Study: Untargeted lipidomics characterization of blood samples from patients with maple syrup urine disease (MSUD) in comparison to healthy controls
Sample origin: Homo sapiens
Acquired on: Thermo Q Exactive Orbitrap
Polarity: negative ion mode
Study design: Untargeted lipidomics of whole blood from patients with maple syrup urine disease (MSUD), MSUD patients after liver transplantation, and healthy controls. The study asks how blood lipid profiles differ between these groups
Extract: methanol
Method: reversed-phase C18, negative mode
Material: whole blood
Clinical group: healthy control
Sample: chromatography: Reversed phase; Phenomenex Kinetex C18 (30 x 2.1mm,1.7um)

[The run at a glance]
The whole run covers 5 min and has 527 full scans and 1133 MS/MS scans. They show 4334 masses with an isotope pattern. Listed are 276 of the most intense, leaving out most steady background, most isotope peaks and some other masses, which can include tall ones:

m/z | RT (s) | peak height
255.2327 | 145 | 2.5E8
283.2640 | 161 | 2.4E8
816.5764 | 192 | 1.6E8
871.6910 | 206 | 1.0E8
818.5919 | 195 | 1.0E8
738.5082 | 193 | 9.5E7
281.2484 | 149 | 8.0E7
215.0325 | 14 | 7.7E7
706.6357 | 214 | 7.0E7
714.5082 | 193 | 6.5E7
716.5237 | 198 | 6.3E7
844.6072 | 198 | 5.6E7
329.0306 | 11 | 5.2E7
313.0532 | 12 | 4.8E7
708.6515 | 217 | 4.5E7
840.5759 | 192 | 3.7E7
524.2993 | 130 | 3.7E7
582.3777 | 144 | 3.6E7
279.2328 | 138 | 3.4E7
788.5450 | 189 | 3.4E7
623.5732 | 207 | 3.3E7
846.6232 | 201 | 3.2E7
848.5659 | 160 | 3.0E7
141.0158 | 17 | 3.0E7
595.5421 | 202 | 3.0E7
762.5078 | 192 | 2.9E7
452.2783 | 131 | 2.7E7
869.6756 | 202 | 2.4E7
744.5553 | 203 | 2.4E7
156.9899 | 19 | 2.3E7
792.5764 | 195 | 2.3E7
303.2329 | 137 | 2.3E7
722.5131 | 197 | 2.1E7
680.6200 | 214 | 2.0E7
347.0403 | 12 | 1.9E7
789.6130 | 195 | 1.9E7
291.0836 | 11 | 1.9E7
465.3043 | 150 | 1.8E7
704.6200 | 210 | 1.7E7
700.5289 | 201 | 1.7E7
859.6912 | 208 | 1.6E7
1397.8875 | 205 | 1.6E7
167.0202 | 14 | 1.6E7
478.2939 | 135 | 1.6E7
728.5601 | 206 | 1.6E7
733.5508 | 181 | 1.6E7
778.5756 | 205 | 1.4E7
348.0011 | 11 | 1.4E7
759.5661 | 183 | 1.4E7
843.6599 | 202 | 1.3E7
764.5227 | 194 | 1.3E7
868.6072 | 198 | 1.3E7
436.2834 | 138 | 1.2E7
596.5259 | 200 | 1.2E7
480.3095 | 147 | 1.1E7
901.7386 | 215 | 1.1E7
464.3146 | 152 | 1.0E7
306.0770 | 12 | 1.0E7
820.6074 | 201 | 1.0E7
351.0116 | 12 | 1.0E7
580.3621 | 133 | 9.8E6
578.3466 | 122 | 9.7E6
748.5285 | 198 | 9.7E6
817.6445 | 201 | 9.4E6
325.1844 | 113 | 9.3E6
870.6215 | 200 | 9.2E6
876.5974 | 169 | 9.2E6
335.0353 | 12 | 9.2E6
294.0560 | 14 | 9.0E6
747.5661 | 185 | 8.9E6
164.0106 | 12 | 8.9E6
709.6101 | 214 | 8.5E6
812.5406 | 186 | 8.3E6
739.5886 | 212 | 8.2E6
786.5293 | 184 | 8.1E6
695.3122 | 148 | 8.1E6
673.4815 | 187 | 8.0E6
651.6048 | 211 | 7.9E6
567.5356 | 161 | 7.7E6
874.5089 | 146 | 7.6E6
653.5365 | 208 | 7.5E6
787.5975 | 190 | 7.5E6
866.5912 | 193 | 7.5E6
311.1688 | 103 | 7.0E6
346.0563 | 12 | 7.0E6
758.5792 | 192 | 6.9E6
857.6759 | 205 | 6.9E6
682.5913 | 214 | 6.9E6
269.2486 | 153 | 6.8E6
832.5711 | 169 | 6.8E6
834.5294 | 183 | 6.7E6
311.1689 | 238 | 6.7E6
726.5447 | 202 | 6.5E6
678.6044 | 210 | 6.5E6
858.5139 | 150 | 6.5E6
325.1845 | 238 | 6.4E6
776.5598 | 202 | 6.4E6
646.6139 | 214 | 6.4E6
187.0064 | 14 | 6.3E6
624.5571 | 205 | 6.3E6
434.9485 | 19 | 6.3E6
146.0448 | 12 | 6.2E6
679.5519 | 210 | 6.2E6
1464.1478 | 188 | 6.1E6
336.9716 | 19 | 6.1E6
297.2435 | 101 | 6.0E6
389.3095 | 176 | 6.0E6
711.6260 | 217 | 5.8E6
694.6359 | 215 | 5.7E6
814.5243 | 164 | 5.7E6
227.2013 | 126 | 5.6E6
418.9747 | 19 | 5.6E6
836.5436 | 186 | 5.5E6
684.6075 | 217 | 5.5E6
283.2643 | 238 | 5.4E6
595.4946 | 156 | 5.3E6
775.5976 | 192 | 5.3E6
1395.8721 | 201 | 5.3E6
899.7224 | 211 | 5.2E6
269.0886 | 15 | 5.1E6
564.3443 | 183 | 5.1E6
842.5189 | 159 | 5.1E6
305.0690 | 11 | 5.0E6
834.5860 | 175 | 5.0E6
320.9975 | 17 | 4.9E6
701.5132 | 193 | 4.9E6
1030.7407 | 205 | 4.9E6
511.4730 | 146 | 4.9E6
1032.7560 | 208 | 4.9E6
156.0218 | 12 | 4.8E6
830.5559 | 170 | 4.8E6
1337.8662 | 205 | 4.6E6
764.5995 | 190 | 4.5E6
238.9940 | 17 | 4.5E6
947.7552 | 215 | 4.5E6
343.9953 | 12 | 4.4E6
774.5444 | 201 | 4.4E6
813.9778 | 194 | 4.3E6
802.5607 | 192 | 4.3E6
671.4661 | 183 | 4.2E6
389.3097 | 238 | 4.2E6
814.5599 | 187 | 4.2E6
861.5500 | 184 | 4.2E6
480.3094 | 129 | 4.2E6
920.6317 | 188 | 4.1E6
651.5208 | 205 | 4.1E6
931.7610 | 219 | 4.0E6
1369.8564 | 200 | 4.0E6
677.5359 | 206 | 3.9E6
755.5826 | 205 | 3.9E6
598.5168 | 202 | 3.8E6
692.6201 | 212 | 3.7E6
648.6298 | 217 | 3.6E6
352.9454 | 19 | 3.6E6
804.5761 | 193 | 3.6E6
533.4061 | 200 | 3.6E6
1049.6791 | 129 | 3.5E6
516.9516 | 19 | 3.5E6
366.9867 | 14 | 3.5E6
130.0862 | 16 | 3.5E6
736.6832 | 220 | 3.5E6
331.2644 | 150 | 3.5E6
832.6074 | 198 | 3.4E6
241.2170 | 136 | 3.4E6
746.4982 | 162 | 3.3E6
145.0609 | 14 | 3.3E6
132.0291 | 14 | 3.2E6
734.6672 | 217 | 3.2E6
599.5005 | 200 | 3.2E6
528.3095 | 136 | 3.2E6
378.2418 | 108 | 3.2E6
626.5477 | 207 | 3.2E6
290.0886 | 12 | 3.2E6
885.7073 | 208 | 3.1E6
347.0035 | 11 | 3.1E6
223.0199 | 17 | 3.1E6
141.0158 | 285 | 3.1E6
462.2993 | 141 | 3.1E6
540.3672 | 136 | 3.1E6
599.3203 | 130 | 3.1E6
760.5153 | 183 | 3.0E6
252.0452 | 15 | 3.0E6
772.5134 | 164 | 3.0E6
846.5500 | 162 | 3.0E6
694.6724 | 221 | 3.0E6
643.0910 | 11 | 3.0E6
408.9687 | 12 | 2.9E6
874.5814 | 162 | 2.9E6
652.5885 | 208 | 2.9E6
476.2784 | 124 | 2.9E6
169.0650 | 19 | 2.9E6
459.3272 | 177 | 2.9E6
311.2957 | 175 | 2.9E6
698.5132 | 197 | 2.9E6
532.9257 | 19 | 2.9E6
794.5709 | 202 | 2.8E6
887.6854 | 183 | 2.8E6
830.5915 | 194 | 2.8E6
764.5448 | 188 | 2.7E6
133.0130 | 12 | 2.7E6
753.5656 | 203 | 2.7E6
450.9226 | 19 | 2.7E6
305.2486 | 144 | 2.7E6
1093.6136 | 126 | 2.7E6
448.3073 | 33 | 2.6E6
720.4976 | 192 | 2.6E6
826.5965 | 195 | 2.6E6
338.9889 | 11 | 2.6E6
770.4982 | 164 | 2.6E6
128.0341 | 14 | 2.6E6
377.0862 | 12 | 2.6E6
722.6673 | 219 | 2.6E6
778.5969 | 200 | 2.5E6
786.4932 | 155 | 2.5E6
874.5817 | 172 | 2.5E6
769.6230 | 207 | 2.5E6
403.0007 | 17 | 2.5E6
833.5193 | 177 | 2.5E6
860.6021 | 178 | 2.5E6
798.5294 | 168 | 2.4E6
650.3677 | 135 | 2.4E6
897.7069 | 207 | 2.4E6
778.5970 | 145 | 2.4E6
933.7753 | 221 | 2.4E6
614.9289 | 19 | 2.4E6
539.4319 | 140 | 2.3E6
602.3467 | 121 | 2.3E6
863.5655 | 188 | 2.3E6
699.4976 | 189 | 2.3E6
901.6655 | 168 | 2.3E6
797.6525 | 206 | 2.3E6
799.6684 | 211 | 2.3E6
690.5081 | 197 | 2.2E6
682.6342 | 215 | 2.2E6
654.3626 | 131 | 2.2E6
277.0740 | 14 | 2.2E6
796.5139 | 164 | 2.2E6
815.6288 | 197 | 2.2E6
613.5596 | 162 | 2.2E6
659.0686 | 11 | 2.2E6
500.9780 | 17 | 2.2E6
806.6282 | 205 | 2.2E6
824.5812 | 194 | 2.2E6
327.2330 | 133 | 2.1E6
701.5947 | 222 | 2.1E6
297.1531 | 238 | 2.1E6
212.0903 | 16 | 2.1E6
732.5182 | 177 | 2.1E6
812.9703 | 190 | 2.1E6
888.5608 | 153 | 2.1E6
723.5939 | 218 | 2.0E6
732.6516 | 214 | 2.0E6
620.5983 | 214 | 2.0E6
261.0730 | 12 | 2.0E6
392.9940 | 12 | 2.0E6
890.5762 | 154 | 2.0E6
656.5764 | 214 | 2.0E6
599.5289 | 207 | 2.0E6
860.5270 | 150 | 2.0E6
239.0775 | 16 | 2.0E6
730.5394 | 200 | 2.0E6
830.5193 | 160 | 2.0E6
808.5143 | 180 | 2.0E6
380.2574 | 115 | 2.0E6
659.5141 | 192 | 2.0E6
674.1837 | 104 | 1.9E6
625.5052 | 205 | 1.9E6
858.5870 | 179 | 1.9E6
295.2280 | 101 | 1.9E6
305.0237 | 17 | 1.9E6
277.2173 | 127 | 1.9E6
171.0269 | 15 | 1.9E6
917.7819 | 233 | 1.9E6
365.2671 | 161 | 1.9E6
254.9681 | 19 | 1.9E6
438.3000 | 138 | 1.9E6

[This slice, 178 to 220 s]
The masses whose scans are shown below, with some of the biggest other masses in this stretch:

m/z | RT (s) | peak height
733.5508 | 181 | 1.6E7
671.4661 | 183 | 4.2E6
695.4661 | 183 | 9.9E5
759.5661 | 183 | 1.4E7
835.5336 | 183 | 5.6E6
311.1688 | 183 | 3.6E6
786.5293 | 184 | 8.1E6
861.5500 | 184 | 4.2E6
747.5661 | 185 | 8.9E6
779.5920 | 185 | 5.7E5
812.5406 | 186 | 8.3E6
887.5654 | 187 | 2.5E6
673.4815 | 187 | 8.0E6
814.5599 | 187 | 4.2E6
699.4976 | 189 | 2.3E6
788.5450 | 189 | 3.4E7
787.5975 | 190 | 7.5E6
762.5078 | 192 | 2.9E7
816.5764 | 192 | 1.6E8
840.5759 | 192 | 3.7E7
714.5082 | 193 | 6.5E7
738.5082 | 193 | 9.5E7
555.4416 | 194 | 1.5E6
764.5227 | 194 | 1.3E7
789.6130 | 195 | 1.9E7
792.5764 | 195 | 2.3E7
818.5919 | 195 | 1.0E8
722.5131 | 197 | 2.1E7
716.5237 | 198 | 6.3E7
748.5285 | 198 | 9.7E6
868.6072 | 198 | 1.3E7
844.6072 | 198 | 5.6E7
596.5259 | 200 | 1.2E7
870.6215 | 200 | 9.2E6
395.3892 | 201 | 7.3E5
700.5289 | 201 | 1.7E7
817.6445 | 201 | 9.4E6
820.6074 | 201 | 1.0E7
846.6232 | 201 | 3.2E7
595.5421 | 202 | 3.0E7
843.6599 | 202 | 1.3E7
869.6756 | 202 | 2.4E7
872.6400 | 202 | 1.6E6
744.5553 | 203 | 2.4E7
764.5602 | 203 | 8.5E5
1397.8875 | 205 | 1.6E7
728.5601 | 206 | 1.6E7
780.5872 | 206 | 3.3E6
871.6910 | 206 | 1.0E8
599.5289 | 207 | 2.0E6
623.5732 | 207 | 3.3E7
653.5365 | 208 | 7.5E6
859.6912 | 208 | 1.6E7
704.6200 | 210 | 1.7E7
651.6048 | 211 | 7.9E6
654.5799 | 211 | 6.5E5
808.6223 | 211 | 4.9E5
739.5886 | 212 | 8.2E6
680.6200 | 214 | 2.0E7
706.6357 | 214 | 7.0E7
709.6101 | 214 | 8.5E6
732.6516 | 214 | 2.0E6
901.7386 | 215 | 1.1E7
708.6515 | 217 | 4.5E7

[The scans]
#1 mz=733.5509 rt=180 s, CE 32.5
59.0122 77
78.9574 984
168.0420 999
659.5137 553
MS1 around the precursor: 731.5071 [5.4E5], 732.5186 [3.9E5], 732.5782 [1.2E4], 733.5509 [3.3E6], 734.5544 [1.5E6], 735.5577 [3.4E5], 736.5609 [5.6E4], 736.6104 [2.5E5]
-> Lipid SM 32:1;O2 (C37H75N2O6P, [M+CH3COO]-); chains and positions are not fixed. Estimated probability 0.97.
Peaks: 168.0420: C4H11NO4P- | 659.5137: C36H72N2O6P-

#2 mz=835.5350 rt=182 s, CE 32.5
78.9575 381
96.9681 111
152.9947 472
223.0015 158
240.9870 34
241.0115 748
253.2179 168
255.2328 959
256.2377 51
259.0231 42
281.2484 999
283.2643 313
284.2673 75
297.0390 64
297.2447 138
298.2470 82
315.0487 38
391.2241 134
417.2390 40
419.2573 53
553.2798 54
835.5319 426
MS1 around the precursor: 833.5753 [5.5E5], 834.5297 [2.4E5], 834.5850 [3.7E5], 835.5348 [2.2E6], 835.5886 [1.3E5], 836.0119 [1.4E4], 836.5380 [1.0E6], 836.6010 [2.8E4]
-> Level 3: PI 16:0_18:1 | C43H81O13P | [M-H]-.
Peaks: 152.9947: C3H6O5P- | 223.0015: C6H8O7P- | 241.0115: C6H10O8P- | 253.2179: C16H29O2- | 255.2328: C16H31O2- | 281.2484: C18H33O2- | 283.2643: C18H35O2- | 297.0390: C16H9O6- | 391.2241: C19H36O6P- | 835.5319: C43H80O13P- (precursor)

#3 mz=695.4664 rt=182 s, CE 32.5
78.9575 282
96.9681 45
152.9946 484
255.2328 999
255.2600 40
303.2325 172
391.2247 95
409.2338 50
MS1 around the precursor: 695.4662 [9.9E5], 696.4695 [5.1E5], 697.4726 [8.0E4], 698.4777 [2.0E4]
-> [M-H]- of PA 16:0_20:4, C39H69O8P (rule-based lipid annotation).
Peaks: 152.9946: C3H6O5P- | 255.2328: C16H31O2- | 303.2325: C20H31O2- | 391.2247: C19H36O6P-

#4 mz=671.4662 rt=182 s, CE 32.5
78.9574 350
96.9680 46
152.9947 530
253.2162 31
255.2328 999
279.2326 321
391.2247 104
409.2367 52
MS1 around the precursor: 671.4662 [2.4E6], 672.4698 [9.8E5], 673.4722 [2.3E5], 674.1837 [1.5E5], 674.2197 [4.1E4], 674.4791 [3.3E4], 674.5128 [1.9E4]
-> [M-H]- of PA 16:0_18:2, C37H69O8P (rule-based lipid annotation).
Peaks: 152.9947: C3H6O5P- | 255.2328: C16H31O2- | 279.2326: C18H31O2- | 391.2247: C19H36O6P-

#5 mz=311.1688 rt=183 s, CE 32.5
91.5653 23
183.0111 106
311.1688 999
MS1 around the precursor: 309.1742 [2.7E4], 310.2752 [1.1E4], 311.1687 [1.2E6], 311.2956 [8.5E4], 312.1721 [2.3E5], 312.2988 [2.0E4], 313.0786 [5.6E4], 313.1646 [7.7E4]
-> Likely formula C17H28O3S ([M-H]-, ion C17H27O3S-). A better scan would help confirm this. Estimated probability 0.93.
Possible structures for C17H28O3S [M-H]- (probability): 4-undecan-3-ylbenzenesulfonic acid, CCCCCCCCC(CC)c1ccc(S(=O)(=O)O)cc1 (0.12) | 4-undecan-6-ylbenzenesulfonic acid, CCCCCC(CCCCC)c1ccc(S(=O)(=O)O)cc1 (0.10) | C11-LAS, CCCCCCC(CCCC)c1ccc(S(=O)(=O)O)cc1 (0.06) | 4-undecan-2-ylbenzenesulfonic acid, CCCCCCCCCC(C)c1ccc(S(=O)(=O)O)cc1 (0.06) | not listed (0.66)
Peaks: 183.0111: C8H7O3S- | 311.1688: C17H27O3S- (precursor)

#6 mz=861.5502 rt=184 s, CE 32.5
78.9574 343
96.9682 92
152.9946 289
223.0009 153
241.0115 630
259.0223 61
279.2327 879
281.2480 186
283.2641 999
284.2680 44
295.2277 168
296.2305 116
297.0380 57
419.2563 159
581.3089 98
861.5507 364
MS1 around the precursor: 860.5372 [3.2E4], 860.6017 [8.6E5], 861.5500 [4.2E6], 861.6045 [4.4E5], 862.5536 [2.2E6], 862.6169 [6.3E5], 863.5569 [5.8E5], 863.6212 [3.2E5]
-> Fragments are those of a phosphatidylinositol. Mass fits PI 18:0_18:2, C45H83O13P, as [M-H]-.
Peaks: 152.9946: C3H6O5P- | 223.0009: C6H8O7P- | 241.0115: C6H10O8P- | 259.0223: C6H12O9P- | 279.2327: C18H31O2- | 281.2480: C18H33O2- | 283.2641: C18H35O2- | 295.2277: C18H31O3- | 297.0380: C9H14O9P- | 419.2563: C21H40O6P- | 581.3089: C27H50O11P- | 861.5507: C45H82O13P- (precursor)

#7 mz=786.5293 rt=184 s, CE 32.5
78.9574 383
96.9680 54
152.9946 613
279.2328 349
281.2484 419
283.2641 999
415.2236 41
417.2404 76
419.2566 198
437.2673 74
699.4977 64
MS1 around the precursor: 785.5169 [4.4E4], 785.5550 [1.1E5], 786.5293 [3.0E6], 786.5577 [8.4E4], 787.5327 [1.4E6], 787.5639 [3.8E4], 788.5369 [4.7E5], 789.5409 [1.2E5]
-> Level 3: PS 36:2 | C42H78NO10P | [M-H]-. Sum composition; the individual chains are not resolved.
Peaks: 152.9946: C3H6O5P- | 279.2328: C18H31O2- | 281.2484: C18H33O2- | 283.2641: C18H35O2- | 415.2236: C21H36O6P- | 417.2404: C21H38O6P- | 419.2566: C21H40O6P- | 437.2673: C21H42O7P- | 699.4977: C39H72O8P-

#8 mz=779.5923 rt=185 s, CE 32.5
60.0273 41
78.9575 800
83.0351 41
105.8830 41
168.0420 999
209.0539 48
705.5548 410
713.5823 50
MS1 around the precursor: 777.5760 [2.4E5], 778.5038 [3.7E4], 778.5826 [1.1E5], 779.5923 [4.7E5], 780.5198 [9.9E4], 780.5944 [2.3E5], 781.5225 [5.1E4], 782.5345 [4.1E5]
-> Tentatively the lipid SM 34:0;O3 (C39H81N2O7P, [M+CH3COO]-). Estimated probability 0.68.
Peaks: 168.0420: C4H11NO4P- | 705.5548: C38H78N2O7P- | 713.5823: C37H82N2O8P-

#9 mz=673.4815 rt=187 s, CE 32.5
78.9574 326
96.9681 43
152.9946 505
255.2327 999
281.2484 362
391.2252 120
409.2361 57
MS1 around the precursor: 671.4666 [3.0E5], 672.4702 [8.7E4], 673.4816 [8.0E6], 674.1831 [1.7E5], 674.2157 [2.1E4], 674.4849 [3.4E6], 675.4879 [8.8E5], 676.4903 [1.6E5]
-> Lipid: PA 16:0_18:1 (C37H71O8P, [M-H]-).
Peaks: 152.9946: C3H6O5P- | 255.2327: C16H31O2- | 281.2484: C18H33O2- | 391.2252: C19H36O6P- | 409.2361: C19H38O7P-

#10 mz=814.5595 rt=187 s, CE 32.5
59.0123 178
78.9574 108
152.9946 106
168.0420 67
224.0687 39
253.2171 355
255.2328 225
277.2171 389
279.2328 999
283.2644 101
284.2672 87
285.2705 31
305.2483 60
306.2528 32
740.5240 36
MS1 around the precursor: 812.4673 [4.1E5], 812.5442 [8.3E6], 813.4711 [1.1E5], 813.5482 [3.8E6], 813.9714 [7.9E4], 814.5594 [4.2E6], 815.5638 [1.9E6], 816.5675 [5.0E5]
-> Level 3: PC 34:3 | C42H78NO8P | [M+CH3COO]-.
Peaks: 152.9946: C3H6O5P- | 168.0420: C4H11NO4P- | 253.2171: C16H29O2- | 255.2328: C16H31O2- | 277.2171: C18H29O2- | 279.2328: C18H31O2- | 283.2644: C18H35O2- | 305.2483: C20H33O2-

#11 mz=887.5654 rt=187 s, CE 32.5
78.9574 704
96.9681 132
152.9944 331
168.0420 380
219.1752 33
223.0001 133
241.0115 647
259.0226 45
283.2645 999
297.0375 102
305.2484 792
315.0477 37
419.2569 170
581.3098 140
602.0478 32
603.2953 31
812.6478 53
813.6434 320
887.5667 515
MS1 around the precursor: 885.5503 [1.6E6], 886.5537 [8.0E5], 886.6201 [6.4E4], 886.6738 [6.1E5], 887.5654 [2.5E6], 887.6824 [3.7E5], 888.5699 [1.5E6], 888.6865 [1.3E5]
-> Lipid: PI 18:0_20:3 (C47H85O13P, [M-H]-).
Peaks: 168.0420: C8H8O4-• | 223.0001: C6H8O7P- | 241.0115: C6H10O8P- | 259.0226: C6H12O9P- | 283.2645: C18H35O2- | 297.0375: C9H14O9P- | 305.2484: C20H33O2- | 419.2569: C21H40O6P- | 581.3098: C27H50O11P- | 887.5667: C47H84O13P- (precursor)

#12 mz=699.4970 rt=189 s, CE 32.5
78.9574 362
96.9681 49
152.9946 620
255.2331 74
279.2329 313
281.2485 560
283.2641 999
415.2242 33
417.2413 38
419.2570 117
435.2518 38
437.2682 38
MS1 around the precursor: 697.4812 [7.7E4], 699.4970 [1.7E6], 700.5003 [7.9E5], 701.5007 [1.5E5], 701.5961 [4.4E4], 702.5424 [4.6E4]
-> Fragments are those of a phosphatidic acid. Mass fits PA 36:2, C39H73O8P, as [M-H]-. Sum composition; the individual chains are not resolved.
Peaks: 152.9946: C3H6O5P- | 255.2331: C16H31O2- | 279.2329: C18H31O2- | 281.2485: C18H33O2- | 283.2641: C18H35O2- | 419.2570: C21H40O6P-

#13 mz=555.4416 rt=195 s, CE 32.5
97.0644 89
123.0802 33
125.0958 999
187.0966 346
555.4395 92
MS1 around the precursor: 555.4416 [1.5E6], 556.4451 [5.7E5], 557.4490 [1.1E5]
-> Likely formula C36H60O4 ([M-H]-, ion C36H59O4-).

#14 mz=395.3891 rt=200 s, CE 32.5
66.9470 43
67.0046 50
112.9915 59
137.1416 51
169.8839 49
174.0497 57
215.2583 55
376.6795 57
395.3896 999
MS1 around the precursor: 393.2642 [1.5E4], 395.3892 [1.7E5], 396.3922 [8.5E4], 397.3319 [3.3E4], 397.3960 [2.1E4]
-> Tentative composition C26H51O2-. A better scan would help confirm this.

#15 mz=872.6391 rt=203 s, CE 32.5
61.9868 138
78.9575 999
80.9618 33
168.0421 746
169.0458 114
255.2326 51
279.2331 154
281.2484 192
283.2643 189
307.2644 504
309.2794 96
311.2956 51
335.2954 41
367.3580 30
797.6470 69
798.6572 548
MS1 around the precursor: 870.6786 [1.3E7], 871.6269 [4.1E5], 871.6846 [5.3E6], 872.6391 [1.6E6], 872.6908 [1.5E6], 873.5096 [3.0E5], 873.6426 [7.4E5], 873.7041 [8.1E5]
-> Tentative composition C48H91NO10P-. The call may need more than this one scan. The spectrum may be mixed.

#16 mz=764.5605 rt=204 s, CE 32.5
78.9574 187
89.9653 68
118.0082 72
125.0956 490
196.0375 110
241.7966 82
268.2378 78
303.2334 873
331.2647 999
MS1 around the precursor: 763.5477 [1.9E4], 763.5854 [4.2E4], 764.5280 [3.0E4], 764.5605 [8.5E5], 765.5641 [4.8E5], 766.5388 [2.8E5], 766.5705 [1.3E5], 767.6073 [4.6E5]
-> Likely formula C44H80NO7P ([M-H]-, ion C44H79NO7P-). A better scan would help confirm this. Estimated probability 0.92.
Peaks: 196.0375: C5H11NO5P- | 303.2334: C20H31O2-

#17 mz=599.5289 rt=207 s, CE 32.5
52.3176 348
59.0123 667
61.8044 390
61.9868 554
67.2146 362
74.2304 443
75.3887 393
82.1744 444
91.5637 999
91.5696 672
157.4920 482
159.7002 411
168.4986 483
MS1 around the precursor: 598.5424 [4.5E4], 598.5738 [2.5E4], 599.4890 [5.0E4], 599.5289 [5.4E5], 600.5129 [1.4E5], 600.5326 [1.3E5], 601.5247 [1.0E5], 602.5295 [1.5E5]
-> The ion is C36H72ClN2O2-. Another ion of the same compound would help confirm this. Much of the strong signal is not assigned to this ion.

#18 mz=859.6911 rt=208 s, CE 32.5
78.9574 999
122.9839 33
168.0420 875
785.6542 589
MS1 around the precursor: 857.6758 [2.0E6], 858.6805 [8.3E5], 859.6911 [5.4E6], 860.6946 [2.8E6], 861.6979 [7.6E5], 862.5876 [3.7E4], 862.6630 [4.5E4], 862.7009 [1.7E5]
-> The ion is C48H96N2O8P-. Estimated probability 0.97.
Peaks: 168.0420: C4H11NO4P- | 785.6542: C45H90N2O6P-

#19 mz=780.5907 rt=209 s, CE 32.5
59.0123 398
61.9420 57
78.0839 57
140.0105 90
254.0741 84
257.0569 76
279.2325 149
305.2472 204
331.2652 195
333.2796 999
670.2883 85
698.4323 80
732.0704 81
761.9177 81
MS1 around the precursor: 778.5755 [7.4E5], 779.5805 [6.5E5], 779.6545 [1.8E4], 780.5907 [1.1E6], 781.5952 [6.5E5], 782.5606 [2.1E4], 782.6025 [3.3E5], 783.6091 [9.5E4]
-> Likely formula C45H84NO7P ([M-H]-, ion C45H83NO7P-). A better scan would help confirm this. Estimated probability 0.92.
Peaks: 279.2325: C18H31O2- | 305.2472: C20H33O2- | 333.2796: C22H37O2-

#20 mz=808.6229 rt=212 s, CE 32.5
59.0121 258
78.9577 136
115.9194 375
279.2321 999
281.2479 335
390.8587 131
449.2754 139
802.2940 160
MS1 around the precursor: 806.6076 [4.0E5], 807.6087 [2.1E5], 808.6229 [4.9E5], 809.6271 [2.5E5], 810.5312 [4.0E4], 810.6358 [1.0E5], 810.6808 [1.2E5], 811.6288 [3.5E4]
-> Tentative composition C47H87NO7P-. Estimated probability 0.50.
Peaks: 279.2321: C18H31O2- | 281.2479: C18H33O2-

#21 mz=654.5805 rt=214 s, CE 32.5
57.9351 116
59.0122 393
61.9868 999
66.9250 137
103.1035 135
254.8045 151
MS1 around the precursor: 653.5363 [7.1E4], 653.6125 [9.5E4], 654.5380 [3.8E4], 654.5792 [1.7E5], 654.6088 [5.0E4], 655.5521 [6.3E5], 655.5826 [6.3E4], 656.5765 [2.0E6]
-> Likely inorganic or metal-containing ion. Estimated probability 0.65.

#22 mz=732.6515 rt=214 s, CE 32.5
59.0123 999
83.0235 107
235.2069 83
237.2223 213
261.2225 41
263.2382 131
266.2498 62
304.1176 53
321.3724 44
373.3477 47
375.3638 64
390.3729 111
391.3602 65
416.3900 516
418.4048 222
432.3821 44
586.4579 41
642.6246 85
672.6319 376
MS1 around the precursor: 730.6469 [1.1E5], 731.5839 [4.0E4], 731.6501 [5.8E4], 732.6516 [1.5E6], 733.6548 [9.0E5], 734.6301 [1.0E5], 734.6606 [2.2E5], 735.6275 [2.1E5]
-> Tentative composition C46H86NO5-.

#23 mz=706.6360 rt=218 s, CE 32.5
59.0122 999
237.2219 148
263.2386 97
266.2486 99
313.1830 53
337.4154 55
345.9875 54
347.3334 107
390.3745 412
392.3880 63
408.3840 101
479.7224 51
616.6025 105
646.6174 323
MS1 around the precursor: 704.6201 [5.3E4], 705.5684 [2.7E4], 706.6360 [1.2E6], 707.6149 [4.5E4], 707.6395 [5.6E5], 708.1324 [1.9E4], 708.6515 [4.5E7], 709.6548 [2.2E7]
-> The ion is C44H84NO5-.

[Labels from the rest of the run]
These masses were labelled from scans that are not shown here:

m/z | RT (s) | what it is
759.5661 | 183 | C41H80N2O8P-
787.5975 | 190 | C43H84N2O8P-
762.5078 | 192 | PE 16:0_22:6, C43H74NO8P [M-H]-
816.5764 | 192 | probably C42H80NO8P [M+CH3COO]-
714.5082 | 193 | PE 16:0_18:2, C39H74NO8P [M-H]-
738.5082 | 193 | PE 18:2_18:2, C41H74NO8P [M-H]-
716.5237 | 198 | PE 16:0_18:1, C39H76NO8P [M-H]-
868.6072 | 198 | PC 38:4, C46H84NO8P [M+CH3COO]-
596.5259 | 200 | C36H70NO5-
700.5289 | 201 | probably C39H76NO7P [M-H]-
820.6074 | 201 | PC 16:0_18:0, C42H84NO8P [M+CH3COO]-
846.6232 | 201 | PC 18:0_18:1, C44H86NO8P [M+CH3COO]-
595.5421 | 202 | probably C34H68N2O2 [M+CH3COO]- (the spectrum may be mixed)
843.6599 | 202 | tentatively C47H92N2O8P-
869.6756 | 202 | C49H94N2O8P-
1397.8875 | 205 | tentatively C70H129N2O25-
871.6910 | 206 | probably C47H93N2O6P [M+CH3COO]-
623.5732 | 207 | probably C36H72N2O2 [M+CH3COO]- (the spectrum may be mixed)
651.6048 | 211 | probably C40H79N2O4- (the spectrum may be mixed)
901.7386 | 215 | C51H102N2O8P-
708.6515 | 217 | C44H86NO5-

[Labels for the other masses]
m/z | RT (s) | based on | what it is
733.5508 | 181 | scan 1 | SM 32:1;O2, C37H75N2O6P [M+CH3COO]-
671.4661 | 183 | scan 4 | PA 16:0_18:2, C37H69O8P [M-H]-
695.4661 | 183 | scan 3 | PA 16:0_20:4, C39H69O8P [M-H]-
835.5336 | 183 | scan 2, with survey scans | probably an isotope peak of 834.5294, and not the ion that its scan alone suggests
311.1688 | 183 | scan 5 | probably C17H28O3S [M-H]-
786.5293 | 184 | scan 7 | PS 36:2, C42H78NO10P [M-H]-
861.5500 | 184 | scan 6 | PI 18:0_18:2, C45H83O13P [M-H]-
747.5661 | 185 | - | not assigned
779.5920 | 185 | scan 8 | tentatively SM 34:0;O3, C39H81N2O7P [M+CH3COO]-
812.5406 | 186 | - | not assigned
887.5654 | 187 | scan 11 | PI 18:0_20:3, C47H85O13P [M-H]-
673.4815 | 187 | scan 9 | PA 16:0_18:1, C37H71O8P [M-H]-
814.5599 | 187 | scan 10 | PC 34:3, C42H78NO8P [M+CH3COO]-
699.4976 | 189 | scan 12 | PA 36:2, C39H73O8P [M-H]-
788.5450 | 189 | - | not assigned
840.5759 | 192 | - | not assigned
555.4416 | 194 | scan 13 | probably C36H60O4 [M-H]-
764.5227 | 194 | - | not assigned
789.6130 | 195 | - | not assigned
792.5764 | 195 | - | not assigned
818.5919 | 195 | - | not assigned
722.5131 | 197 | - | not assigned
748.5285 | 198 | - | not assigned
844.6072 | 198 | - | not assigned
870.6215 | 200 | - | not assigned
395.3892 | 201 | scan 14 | tentatively C26H51O2-
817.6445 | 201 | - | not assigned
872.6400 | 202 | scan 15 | tentatively C48H91NO10P- (the spectrum may be mixed)
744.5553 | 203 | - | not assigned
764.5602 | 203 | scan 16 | probably C44H80NO7P [M-H]-
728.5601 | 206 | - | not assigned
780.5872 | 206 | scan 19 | probably C45H84NO7P [M-H]-
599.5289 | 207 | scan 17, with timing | probably [M+Cl]- of the molecule that gives 623.5732 (C36H72N2O2)
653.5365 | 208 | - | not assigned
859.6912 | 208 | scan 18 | C48H96N2O8P-
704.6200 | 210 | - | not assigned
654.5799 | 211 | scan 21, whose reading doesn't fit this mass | not assigned
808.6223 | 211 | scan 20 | tentatively C47H87NO7P-
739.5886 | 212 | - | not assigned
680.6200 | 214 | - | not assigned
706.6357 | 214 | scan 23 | probably C44H84NO5-
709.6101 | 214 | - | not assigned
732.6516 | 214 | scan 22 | tentatively C46H86NO5-

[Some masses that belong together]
- At 207 s, 2 masses probably come from one molecule, C36H72N2O2: 623.5732 [M+CH3COO]- and 599.5289 [M+Cl]-.